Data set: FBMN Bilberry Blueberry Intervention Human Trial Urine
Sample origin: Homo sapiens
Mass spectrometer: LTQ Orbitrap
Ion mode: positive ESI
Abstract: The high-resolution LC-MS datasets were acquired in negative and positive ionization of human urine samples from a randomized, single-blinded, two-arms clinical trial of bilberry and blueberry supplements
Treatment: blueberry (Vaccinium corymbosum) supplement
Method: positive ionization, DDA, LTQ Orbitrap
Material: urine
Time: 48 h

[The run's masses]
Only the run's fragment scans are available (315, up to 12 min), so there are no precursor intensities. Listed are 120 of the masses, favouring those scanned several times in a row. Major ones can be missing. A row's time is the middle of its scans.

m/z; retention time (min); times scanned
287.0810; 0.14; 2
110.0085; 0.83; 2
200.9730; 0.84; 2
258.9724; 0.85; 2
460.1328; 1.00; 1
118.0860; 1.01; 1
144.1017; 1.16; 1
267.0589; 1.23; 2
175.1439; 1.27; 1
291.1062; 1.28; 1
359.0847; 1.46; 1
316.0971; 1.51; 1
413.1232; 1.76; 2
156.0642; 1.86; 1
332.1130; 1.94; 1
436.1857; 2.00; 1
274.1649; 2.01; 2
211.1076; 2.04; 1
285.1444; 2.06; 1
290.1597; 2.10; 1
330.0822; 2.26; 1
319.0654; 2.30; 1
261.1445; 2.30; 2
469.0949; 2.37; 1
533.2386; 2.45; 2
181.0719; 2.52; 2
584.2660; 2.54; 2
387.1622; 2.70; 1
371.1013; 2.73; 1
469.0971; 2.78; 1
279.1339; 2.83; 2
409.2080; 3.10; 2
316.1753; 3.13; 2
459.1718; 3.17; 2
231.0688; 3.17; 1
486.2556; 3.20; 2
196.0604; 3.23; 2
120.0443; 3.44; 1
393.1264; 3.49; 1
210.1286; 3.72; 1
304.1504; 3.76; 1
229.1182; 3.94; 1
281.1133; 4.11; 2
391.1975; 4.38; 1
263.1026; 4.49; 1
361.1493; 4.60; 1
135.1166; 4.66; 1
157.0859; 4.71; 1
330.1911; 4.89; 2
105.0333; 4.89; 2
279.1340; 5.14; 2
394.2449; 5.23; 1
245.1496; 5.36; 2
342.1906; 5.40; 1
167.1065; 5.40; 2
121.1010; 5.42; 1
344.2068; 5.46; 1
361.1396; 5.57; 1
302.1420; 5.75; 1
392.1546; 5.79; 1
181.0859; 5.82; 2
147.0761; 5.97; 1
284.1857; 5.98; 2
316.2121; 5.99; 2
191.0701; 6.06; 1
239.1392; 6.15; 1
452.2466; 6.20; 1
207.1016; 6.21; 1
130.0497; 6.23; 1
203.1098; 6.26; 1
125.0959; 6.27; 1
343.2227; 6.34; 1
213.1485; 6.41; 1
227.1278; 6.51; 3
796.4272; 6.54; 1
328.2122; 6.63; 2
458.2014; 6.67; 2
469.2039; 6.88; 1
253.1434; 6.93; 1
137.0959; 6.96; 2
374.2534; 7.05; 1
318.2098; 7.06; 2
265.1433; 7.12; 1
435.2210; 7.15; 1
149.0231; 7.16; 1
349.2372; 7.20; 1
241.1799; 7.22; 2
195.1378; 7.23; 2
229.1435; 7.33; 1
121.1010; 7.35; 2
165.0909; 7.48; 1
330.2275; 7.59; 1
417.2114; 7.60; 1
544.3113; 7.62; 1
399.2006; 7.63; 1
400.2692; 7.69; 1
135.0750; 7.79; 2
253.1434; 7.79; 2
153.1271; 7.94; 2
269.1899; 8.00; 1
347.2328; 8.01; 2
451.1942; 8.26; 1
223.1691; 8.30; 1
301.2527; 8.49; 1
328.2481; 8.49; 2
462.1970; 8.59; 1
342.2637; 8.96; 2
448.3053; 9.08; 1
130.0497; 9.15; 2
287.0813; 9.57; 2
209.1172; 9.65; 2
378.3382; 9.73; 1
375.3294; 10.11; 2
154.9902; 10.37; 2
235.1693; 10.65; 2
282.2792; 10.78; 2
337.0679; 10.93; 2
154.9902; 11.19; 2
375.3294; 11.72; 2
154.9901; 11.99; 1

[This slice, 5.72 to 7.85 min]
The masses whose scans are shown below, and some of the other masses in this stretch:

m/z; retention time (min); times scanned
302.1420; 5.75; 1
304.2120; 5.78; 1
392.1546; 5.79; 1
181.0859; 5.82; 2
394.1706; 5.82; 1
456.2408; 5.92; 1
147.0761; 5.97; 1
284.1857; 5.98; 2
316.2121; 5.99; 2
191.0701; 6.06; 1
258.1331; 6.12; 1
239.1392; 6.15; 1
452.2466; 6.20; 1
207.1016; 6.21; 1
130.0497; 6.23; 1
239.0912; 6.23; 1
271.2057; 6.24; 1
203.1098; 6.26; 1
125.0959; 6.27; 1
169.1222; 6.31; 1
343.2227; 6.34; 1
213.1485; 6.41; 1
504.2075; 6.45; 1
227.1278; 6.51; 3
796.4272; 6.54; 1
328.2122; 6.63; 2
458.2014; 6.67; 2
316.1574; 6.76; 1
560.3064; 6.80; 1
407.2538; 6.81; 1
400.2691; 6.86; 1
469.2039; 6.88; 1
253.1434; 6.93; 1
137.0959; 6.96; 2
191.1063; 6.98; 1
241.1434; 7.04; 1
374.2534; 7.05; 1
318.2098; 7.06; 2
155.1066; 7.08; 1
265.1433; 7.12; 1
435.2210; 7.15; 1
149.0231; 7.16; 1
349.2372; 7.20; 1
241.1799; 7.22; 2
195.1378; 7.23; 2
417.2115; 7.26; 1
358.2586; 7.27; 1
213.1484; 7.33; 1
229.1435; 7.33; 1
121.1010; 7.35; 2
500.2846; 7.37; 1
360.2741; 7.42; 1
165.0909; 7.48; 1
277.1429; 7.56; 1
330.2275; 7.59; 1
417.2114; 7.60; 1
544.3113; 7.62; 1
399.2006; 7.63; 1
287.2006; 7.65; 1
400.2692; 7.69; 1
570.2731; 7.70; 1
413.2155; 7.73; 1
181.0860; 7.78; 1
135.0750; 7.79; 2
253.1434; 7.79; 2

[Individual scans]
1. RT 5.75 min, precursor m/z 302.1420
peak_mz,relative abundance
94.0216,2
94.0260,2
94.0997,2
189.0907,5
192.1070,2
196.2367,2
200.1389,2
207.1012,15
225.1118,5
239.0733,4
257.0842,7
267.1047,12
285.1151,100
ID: Best ion formula, uncertain: C14H24NO4S+. Confidence 0.57.
Peaks: m/z 189.0907 C12H13O2+ | m/z 207.1012 C12H15O3+ | m/z 225.1118 C12H17O4+ | m/z 257.0842 C12H17O4S+ | m/z 267.1047 C14H19O3S+ | m/z 285.1151 C14H21O4S+

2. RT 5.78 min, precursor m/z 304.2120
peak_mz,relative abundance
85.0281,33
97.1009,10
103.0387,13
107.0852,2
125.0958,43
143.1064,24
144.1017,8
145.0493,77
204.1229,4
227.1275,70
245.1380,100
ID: Composition C15H30NO5+; not identified further. Confidence 0.98.
Peaks: m/z 85.0281 C4H5O2+ | m/z 97.1009 C7H13+ | m/z 103.0387 C4H7O3+ | m/z 125.0958 C8H13O+ | m/z 143.1064 C8H15O2+ | m/z 144.1017 C7H14NO2+ | m/z 145.0493 C6H9O4+ | m/z 227.1275 C12H19O4+ | m/z 245.1380 C12H21O5+

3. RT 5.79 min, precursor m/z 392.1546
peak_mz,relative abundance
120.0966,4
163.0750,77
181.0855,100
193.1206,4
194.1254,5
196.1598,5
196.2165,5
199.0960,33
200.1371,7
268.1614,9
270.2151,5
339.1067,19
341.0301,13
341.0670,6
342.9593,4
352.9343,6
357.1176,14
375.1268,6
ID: Likely formula C16H22O10 ([M+NH4]+, ion C16H26NO10+). Confidence 0.95.
Peaks: m/z 163.0750 C10H11O2+ | m/z 181.0855 C10H13O3+ | m/z 199.0960 C10H15O4+ | m/z 339.1067 C16H19O8+ | m/z 357.1176 C16H21O9+ | m/z 375.1268 C16H23O10+

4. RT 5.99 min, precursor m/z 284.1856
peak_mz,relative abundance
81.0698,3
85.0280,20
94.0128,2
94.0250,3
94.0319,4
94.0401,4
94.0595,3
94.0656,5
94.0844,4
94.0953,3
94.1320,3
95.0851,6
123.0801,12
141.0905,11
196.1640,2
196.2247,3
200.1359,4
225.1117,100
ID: Composition C15H26NO4+; not identified further. Confidence 0.98.
Peaks: m/z 85.0280 C4H5O2+ | m/z 94.0656 C6H8N+ | m/z 95.0851 C7H11+ | m/z 123.0801 C8H11O+ | m/z 141.0905 C8H13O2+ | m/z 225.1117 C12H17O4+

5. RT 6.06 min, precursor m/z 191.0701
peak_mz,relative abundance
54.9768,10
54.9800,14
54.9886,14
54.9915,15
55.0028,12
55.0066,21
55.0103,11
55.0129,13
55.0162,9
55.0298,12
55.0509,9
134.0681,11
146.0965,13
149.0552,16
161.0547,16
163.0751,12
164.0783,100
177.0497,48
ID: Best ion formula, uncertain: C11H11O3+. This scan alone may not settle the call. Much of the strong signal is not assigned to this ion.

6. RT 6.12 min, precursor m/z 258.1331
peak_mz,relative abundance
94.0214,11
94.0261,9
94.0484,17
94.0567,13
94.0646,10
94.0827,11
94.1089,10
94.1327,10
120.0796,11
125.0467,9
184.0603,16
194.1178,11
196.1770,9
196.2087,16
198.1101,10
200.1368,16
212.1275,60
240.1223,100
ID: Composition C12H20NO5+; not identified further. Confidence 0.98.
Peaks: m/z 94.0646 C6H8N+ | m/z 120.0796 C8H10N+ | m/z 184.0603 C8H10NO4+ | m/z 194.1178 C11H16NO2+ | m/z 212.1275 C11H18NO3+ | m/z 240.1223 C12H18NO4+

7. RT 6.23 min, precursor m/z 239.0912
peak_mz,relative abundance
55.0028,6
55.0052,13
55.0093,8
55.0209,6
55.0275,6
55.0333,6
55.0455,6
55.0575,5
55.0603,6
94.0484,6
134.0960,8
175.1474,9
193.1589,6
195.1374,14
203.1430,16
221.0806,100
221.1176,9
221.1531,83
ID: Composition C12H15O5+; not identified further. Much of the strong signal is not assigned to this ion.

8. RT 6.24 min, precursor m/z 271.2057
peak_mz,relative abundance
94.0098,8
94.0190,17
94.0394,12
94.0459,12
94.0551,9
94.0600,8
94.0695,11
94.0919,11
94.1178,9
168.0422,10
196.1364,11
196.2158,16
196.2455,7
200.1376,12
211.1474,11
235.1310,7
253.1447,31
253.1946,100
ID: Mass differences fit H2O to 253.1946.

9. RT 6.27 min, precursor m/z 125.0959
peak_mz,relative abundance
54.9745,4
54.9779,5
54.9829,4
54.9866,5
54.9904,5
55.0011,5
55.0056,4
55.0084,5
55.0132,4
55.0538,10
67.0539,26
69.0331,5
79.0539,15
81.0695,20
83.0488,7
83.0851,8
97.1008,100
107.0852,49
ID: Composition C8H13O+; not identified further. Confidence 0.99.
Peaks: m/z 55.0538 C4H7+ | m/z 67.0539 C5H7+ | m/z 69.0331 C4H5O+ | m/z 79.0539 C6H7+ | m/z 81.0695 C6H9+ | m/z 83.0488 C5H7O+ | m/z 83.0851 C6H11+ | m/z 97.1008 C7H13+ | m/z 107.0852 C8H11+

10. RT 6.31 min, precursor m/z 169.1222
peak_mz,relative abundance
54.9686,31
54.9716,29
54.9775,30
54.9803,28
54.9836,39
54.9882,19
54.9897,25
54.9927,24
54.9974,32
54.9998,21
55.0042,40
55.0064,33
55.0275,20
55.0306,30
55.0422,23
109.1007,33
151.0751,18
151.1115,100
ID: Composition C10H17O2+; not identified further. Much of the strong signal is not assigned to this ion.

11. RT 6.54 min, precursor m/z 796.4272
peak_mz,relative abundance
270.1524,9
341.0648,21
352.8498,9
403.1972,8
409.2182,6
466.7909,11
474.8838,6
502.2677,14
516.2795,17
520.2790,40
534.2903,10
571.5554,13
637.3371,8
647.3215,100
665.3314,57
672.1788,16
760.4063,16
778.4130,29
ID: Best ion formula, uncertain: C45H58N5O8+. Confidence 0.67.
Possible structures for C45H54N4O8 [M+NH4]+ (probability): Vinorelbine, CCC1=CC2CN(C1)Cc1c([nH]c3ccccc13)C(C(=O)OC)(c1cc3c(cc1OC)N(C)C1C(O)(C(=O)OC)C(OC(C)=O)C4(CC)C=CCN5CCC31C54)C2 (24%) | something else (76%)
Peaks: m/z 341.0648 C18H13O7+ | m/z 403.1972 C20H27N4O5+ | m/z 502.2677 C30H36N3O4+ | m/z 516.2795 C26H38N5O6+ | m/z 520.2790 C30H38N3O5+ | m/z 534.2903 C26H40N5O7+ | m/z 637.3371 C38H45N4O5+ | m/z 647.3215 C39H43N4O5+ | m/z 665.3314 C39H45N4O6+ | m/z 760.4063 C45H54N5O6+ | m/z 778.4130 C45H56N5O7+

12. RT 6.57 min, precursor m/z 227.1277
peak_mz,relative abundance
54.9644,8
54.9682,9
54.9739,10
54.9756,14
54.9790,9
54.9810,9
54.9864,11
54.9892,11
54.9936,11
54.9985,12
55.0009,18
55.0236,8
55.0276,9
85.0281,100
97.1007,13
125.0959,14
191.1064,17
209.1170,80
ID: Composition C12H19O4+; not identified further. Confidence 0.99.
Peaks: m/z 85.0281 C4H5O2+ | m/z 97.1007 C7H13+ | m/z 125.0959 C8H13O+ | m/z 191.1064 C12H15O2+ | m/z 209.1170 C12H17O3+

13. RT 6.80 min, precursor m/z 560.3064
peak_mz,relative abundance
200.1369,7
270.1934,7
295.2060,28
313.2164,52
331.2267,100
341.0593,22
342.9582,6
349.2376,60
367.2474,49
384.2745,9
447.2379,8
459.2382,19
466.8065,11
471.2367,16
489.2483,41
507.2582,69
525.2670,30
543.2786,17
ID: Likely formula C27H42O11 ([M+NH4]+, ion C27H46NO11+). Confidence 0.98. Likely class: Steroids and steroid derivatives.
Possible structures for C27H42O11 [M+NH4]+ (probability): Cortolone-3-glucuronide, CC12CC(OC3OC(C(=O)O)C(O)C(O)C3O)CCC1CCC1C2C(=O)CC2(C)C1CCC2(O)C(O)CO (27%) | CC12CCC(O)CC1CCC1C2C(O)CC2(C)C1CCC2(O)C(=O)COC1OC(C(=O)O)C(O)C(O)C1O (12%) | CC12CCC(OC3OC(C(=O)O)C(O)C(O)C3O)CC1CCC1C2C(=O)CC2(C)C1CCC2(O)C(O)CO (10%) | CC12CC(=O)C(OC3OC(C(=O)O)C(O)C(O)C3O)CC1CCC1C2C(O)CC2(C)C1CCC2(O)CCO (3%) | something else (48%)
Peaks: m/z 295.2060 C21H27O+ | m/z 331.2267 C21H31O3+ | m/z 349.2376 C21H33O4+ | m/z 367.2474 C21H35O5+ | m/z 384.2745 C21H38NO5+ | m/z 447.2379 C25H35O7+ | m/z 459.2382 C26H35O7+ | m/z 471.2367 C27H35O7+ | m/z 489.2483 C27H37O8+ | m/z 507.2582 C27H39O9+ | m/z 525.2670 C27H41O10+ | m/z 543.2786 C27H43O11+

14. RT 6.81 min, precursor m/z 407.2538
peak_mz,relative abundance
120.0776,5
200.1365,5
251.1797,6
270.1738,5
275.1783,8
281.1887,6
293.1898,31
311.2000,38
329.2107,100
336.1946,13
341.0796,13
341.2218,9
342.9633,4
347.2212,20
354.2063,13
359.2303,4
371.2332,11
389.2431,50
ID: Likely formula C22H34N2O5 ([M+H]+, ion C22H35N2O5+). Confidence 0.92. Likely class: Steroids and steroid derivatives.
Peaks: m/z 251.1797 C19H23+ | m/z 275.1783 C21H23+ | m/z 281.1887 C20H25O+ | m/z 293.1898 C21H25O+ | m/z 311.2000 C21H27O2+ | m/z 329.2107 C21H29O3+ | m/z 336.1946 C22H26NO2+ | m/z 341.2218 C21H29N2O2+ | m/z 347.2212 C21H31O4+ | m/z 354.2063 C22H28NO3+ | m/z 371.2332 C22H31N2O3+ | m/z 389.2431 C22H33N2O4+

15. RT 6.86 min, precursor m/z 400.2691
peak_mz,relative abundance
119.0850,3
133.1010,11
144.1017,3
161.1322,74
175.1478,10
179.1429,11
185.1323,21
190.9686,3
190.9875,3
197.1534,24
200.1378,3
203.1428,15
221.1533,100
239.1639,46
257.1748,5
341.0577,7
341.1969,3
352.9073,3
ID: Composition C21H38NO6+; not identified further. Confidence 1.00. Likely class: Fatty Acyls.
Peaks: m/z 133.1010 C10H13+ | m/z 161.1322 C12H17+ | m/z 175.1478 C13H19+ | m/z 179.1429 C12H19O+ | m/z 185.1323 C14H17+ | m/z 197.1534 C12H21O2+ | m/z 203.1428 C14H19O+ | m/z 221.1533 C14H21O2+ | m/z 239.1639 C14H23O3+ | m/z 257.1748 C14H25O4+

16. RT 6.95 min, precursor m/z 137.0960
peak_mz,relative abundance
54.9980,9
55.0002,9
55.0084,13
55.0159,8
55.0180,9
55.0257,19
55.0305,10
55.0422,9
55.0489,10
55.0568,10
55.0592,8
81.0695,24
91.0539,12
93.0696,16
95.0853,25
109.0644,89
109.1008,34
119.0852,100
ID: Composition C9H13O+; not identified further. Confidence 1.00.
Peaks: m/z 55.0180 C3H3O+ | m/z 81.0695 C6H9+ | m/z 91.0539 C7H7+ | m/z 93.0696 C7H9+ | m/z 95.0853 C7H11+ | m/z 109.0644 C7H9O+ | m/z 109.1008 C8H13+ | m/z 119.0852 C9H11+

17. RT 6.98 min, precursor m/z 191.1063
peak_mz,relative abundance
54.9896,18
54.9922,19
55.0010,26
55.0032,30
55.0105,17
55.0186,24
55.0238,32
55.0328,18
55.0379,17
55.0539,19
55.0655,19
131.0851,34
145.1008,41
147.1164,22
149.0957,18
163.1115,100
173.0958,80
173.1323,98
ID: Likely formula C12H14O2 ([M+H]+, ion C12H15O2+). Much of the strong signal is not assigned to this ion.

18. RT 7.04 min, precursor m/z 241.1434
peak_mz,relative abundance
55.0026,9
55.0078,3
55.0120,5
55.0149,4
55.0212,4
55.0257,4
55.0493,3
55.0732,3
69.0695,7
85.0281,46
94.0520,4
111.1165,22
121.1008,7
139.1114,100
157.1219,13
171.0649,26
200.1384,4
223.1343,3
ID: Composition C13H21O4+; not identified further. Confidence 0.98.
Peaks: m/z 69.0695 C5H9+ | m/z 85.0281 C4H5O2+ | m/z 111.1165 C8H15+ | m/z 121.1008 C9H13+ | m/z 139.1114 C9H15O+ | m/z 157.1219 C9H17O2+ | m/z 171.0649 C8H11O4+

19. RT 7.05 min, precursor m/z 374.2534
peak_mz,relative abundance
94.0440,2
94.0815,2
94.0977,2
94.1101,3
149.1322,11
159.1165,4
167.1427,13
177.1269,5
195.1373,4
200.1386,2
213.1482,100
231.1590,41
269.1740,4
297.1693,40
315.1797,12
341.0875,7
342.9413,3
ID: Composition C19H36NO6+; not identified further. Confidence 1.00.
Peaks: m/z 149.1322 C11H17+ | m/z 167.1427 C11H19O+ | m/z 177.1269 C12H17O+ | m/z 213.1482 C12H21O3+ | m/z 231.1590 C12H23O4+ | m/z 269.1740 C15H25O4+ | m/z 297.1693 C16H25O5+ | m/z 315.1797 C16H27O6+

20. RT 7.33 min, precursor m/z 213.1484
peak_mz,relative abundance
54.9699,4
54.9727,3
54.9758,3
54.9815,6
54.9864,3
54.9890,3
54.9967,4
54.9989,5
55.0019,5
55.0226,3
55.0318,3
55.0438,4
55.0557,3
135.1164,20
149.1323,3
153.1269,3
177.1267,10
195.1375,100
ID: Likely formula C12H20O3 ([M+H]+, ion C12H21O3+). Confidence 0.96.
Peaks: m/z 135.1164 C10H15+ | m/z 177.1267 C12H17O+ | m/z 195.1375 C12H19O2+

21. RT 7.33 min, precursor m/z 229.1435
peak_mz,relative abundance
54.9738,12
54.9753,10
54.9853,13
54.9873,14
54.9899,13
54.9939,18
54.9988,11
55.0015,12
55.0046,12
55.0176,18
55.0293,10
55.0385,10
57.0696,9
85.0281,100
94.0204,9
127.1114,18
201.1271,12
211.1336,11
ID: Likely formula C12H20O4 ([M+H]+, ion C12H21O4+).

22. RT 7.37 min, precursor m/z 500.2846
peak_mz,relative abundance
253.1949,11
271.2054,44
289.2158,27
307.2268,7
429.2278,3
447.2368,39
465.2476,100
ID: Likely formula C25H38O9 ([M+NH4]+, ion C25H42NO9+). Confidence 0.97. Likely class: Steroids and steroid derivatives.
Possible structures for C25H38O9 [M+NH4]+ (probability): 11-beta-hydroxyandrosterone-3-glucuronide, CC12CC(O)C3C(CCC4CC(OC5OC(C(=O)O)C(O)C(O)C5O)CCC43C)C1CCC2=O (29%) | CC12CC(O)C3C(CCC4CC(OC(=O)C(O)C(O)C(O)C(O)C=O)CCC43C)C1CCC2=O (5%) | something else (66%)
Peaks: m/z 253.1949 C19H25+ | m/z 271.2054 C19H27O+ | m/z 289.2158 C19H29O2+ | m/z 307.2268 C19H31O3+ | m/z 447.2368 C25H35O7+ | m/z 465.2476 C25H37O8+

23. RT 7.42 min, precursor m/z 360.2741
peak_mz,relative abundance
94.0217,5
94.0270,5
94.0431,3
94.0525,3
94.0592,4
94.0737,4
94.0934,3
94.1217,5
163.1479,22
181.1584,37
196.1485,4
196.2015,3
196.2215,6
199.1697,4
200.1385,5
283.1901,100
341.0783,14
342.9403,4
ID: Composition C19H38NO5+; not identified further. Confidence 0.91.
Peaks: m/z 163.1479 C12H19+ | m/z 181.1584 C12H21O+ | m/z 283.1901 C16H27O4+

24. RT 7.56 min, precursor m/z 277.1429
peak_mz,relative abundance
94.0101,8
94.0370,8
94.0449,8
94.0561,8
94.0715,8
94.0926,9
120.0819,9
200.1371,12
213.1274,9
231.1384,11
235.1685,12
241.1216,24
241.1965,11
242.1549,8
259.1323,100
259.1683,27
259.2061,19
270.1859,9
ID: Likely formula C16H20O4 ([M+H]+, ion C16H21O4+). Confidence 0.75.
Peaks: m/z 213.1274 C15H17O+ | m/z 241.1216 C16H17O2+ | m/z 259.1323 C16H19O3+

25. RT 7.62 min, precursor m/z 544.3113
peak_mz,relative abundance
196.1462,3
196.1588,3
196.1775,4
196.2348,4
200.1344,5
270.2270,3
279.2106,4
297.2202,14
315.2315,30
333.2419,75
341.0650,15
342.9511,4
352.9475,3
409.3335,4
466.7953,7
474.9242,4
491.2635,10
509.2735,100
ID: Likely formula C27H42O10 ([M+NH4]+, ion C27H46NO10+). Confidence 0.96. Likely class: Steroids and steroid derivatives.
Peaks: m/z 279.2106 C21H27+ | m/z 297.2202 C21H29O+ | m/z 315.2315 C21H31O2+ | m/z 333.2419 C21H33O3+ | m/z 491.2635 C27H39O8+ | m/z 509.2735 C27H41O9+

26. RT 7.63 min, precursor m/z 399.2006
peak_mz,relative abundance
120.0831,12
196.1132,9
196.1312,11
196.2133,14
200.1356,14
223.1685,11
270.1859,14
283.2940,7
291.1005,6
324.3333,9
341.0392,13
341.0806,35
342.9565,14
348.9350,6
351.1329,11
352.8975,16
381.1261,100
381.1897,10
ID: Mass differences fit H2O to 381.1897, C6H8O6 to 223.1685.

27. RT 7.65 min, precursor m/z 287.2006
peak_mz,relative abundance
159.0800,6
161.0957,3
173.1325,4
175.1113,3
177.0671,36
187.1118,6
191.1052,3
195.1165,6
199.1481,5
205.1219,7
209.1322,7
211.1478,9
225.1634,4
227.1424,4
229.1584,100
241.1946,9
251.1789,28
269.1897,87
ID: Likely formula C19H26O2 ([M+H]+, ion C19H27O2+). Confidence 0.91.
Peaks: m/z 159.0800 C11H11O+ | m/z 187.1118 C13H15O+ | m/z 199.1481 C15H19+ | m/z 205.1219 C13H17O2+ | m/z 209.1322 C16H17+ | m/z 211.1478 C16H19+ | m/z 229.1584 C16H21O+ | m/z 241.1946 C18H25+ | m/z 251.1789 C19H23+ | m/z 269.1897 C19H25O+

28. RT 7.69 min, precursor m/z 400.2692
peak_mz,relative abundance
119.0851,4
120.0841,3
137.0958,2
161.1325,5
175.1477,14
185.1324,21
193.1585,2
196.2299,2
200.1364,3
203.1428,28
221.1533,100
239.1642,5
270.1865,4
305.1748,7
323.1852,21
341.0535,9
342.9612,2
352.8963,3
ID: Composition C21H38NO6+; not identified further. Confidence 1.00. Likely class: Fatty Acyls.
Peaks: m/z 161.1325 C12H17+ | m/z 175.1477 C13H19+ | m/z 185.1324 C14H17+ | m/z 203.1428 C14H19O+ | m/z 221.1533 C14H21O2+ | m/z 239.1642 C14H23O3+ | m/z 305.1748 C18H25O4+ | m/z 323.1852 C18H27O5+

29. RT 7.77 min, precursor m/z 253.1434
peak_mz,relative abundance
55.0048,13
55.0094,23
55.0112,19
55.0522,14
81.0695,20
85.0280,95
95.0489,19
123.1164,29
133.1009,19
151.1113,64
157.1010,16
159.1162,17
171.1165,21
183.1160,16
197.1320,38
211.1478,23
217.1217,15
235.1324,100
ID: Best ion formula, uncertain: C14H21O4+. Confidence 0.90.
Peaks: m/z 81.0695 C6H9+ | m/z 85.0280 C4H5O2+ | m/z 95.0489 C6H7O+ | m/z 123.1164 C9H15+ | m/z 133.1009 C10H13+ | m/z 151.1113 C10H15O+ | m/z 157.1010 C12H13+ | m/z 159.1162 C12H15+ | m/z 171.1165 C13H15+ | m/z 217.1217 C14H17O2+ | m/z 235.1324 C14H19O3+

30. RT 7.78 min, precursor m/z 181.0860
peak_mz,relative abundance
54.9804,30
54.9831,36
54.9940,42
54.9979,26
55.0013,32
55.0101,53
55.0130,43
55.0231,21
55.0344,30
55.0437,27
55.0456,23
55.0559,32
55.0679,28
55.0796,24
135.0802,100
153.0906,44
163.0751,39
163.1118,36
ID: Composition C10H13O3+; not identified further. Much of the strong signal is not assigned to this ion.

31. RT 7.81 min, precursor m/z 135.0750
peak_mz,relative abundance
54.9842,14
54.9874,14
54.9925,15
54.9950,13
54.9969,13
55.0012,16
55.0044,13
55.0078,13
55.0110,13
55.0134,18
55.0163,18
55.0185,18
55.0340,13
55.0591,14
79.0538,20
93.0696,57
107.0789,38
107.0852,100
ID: Mass differences fit CO to 107.0789.

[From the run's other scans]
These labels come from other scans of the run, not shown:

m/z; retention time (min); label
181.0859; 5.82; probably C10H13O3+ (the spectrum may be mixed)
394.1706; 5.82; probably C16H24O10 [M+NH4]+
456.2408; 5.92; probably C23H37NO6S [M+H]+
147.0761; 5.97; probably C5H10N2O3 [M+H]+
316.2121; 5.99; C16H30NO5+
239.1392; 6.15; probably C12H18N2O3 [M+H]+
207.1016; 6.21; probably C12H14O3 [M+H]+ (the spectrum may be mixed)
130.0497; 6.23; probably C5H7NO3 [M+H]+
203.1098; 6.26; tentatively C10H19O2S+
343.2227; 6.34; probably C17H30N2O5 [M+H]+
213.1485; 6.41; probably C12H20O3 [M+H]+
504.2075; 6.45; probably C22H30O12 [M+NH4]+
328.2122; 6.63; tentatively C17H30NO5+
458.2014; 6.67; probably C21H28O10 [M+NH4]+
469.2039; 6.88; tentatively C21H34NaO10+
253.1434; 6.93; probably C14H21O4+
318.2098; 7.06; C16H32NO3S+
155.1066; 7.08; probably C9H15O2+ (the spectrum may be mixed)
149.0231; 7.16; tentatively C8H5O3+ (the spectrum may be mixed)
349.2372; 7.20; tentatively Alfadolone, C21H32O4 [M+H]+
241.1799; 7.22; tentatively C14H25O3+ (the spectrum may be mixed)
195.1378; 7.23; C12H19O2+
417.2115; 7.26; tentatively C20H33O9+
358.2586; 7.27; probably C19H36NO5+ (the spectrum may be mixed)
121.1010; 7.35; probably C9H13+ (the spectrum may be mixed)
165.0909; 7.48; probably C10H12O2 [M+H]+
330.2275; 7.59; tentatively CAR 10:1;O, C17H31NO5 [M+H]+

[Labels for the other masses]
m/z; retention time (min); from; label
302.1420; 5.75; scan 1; tentatively C14H24NO4S+
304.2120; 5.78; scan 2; C15H30NO5+
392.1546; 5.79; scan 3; probably C16H22O10 [M+NH4]+
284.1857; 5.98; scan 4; C15H26NO4+
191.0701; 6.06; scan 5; tentatively C11H11O3+ (the spectrum may be mixed)
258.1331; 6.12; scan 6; C12H20NO5+
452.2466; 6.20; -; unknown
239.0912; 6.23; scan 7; probably C12H15O5+ (the spectrum may be mixed)
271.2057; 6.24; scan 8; unknown
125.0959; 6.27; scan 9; C8H13O+
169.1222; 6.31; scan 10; probably C10H17O2+ (the spectrum may be mixed)
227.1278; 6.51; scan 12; C12H19O4+
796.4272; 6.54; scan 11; tentatively C45H58N5O8+
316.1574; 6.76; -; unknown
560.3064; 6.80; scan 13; probably C27H42O11 [M+NH4]+
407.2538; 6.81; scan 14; probably C22H34N2O5 [M+H]+
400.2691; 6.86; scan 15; C21H38NO6+
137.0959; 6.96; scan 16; C9H13O+
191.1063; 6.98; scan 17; probably C12H14O2 [M+H]+ (the spectrum may be mixed)
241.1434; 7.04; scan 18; C13H21O4+
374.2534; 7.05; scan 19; C19H36NO6+
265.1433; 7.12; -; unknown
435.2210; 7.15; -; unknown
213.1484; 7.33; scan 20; probably C12H20O3 [M+H]+
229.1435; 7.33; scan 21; probably C12H20O4 [M+H]+
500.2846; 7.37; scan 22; probably C25H38O9 [M+NH4]+
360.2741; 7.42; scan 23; C19H38NO5+
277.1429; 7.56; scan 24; probably C16H20O4 [M+H]+
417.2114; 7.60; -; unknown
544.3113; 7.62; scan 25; probably C27H42O10 [M+NH4]+
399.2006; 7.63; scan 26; unknown
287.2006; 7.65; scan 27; probably C19H26O2 [M+H]+
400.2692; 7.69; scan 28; C21H38NO6+
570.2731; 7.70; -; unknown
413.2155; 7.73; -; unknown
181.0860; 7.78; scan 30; probably C10H13O3+ (the spectrum may be mixed)
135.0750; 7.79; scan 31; unknown
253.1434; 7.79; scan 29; tentatively C14H21O4+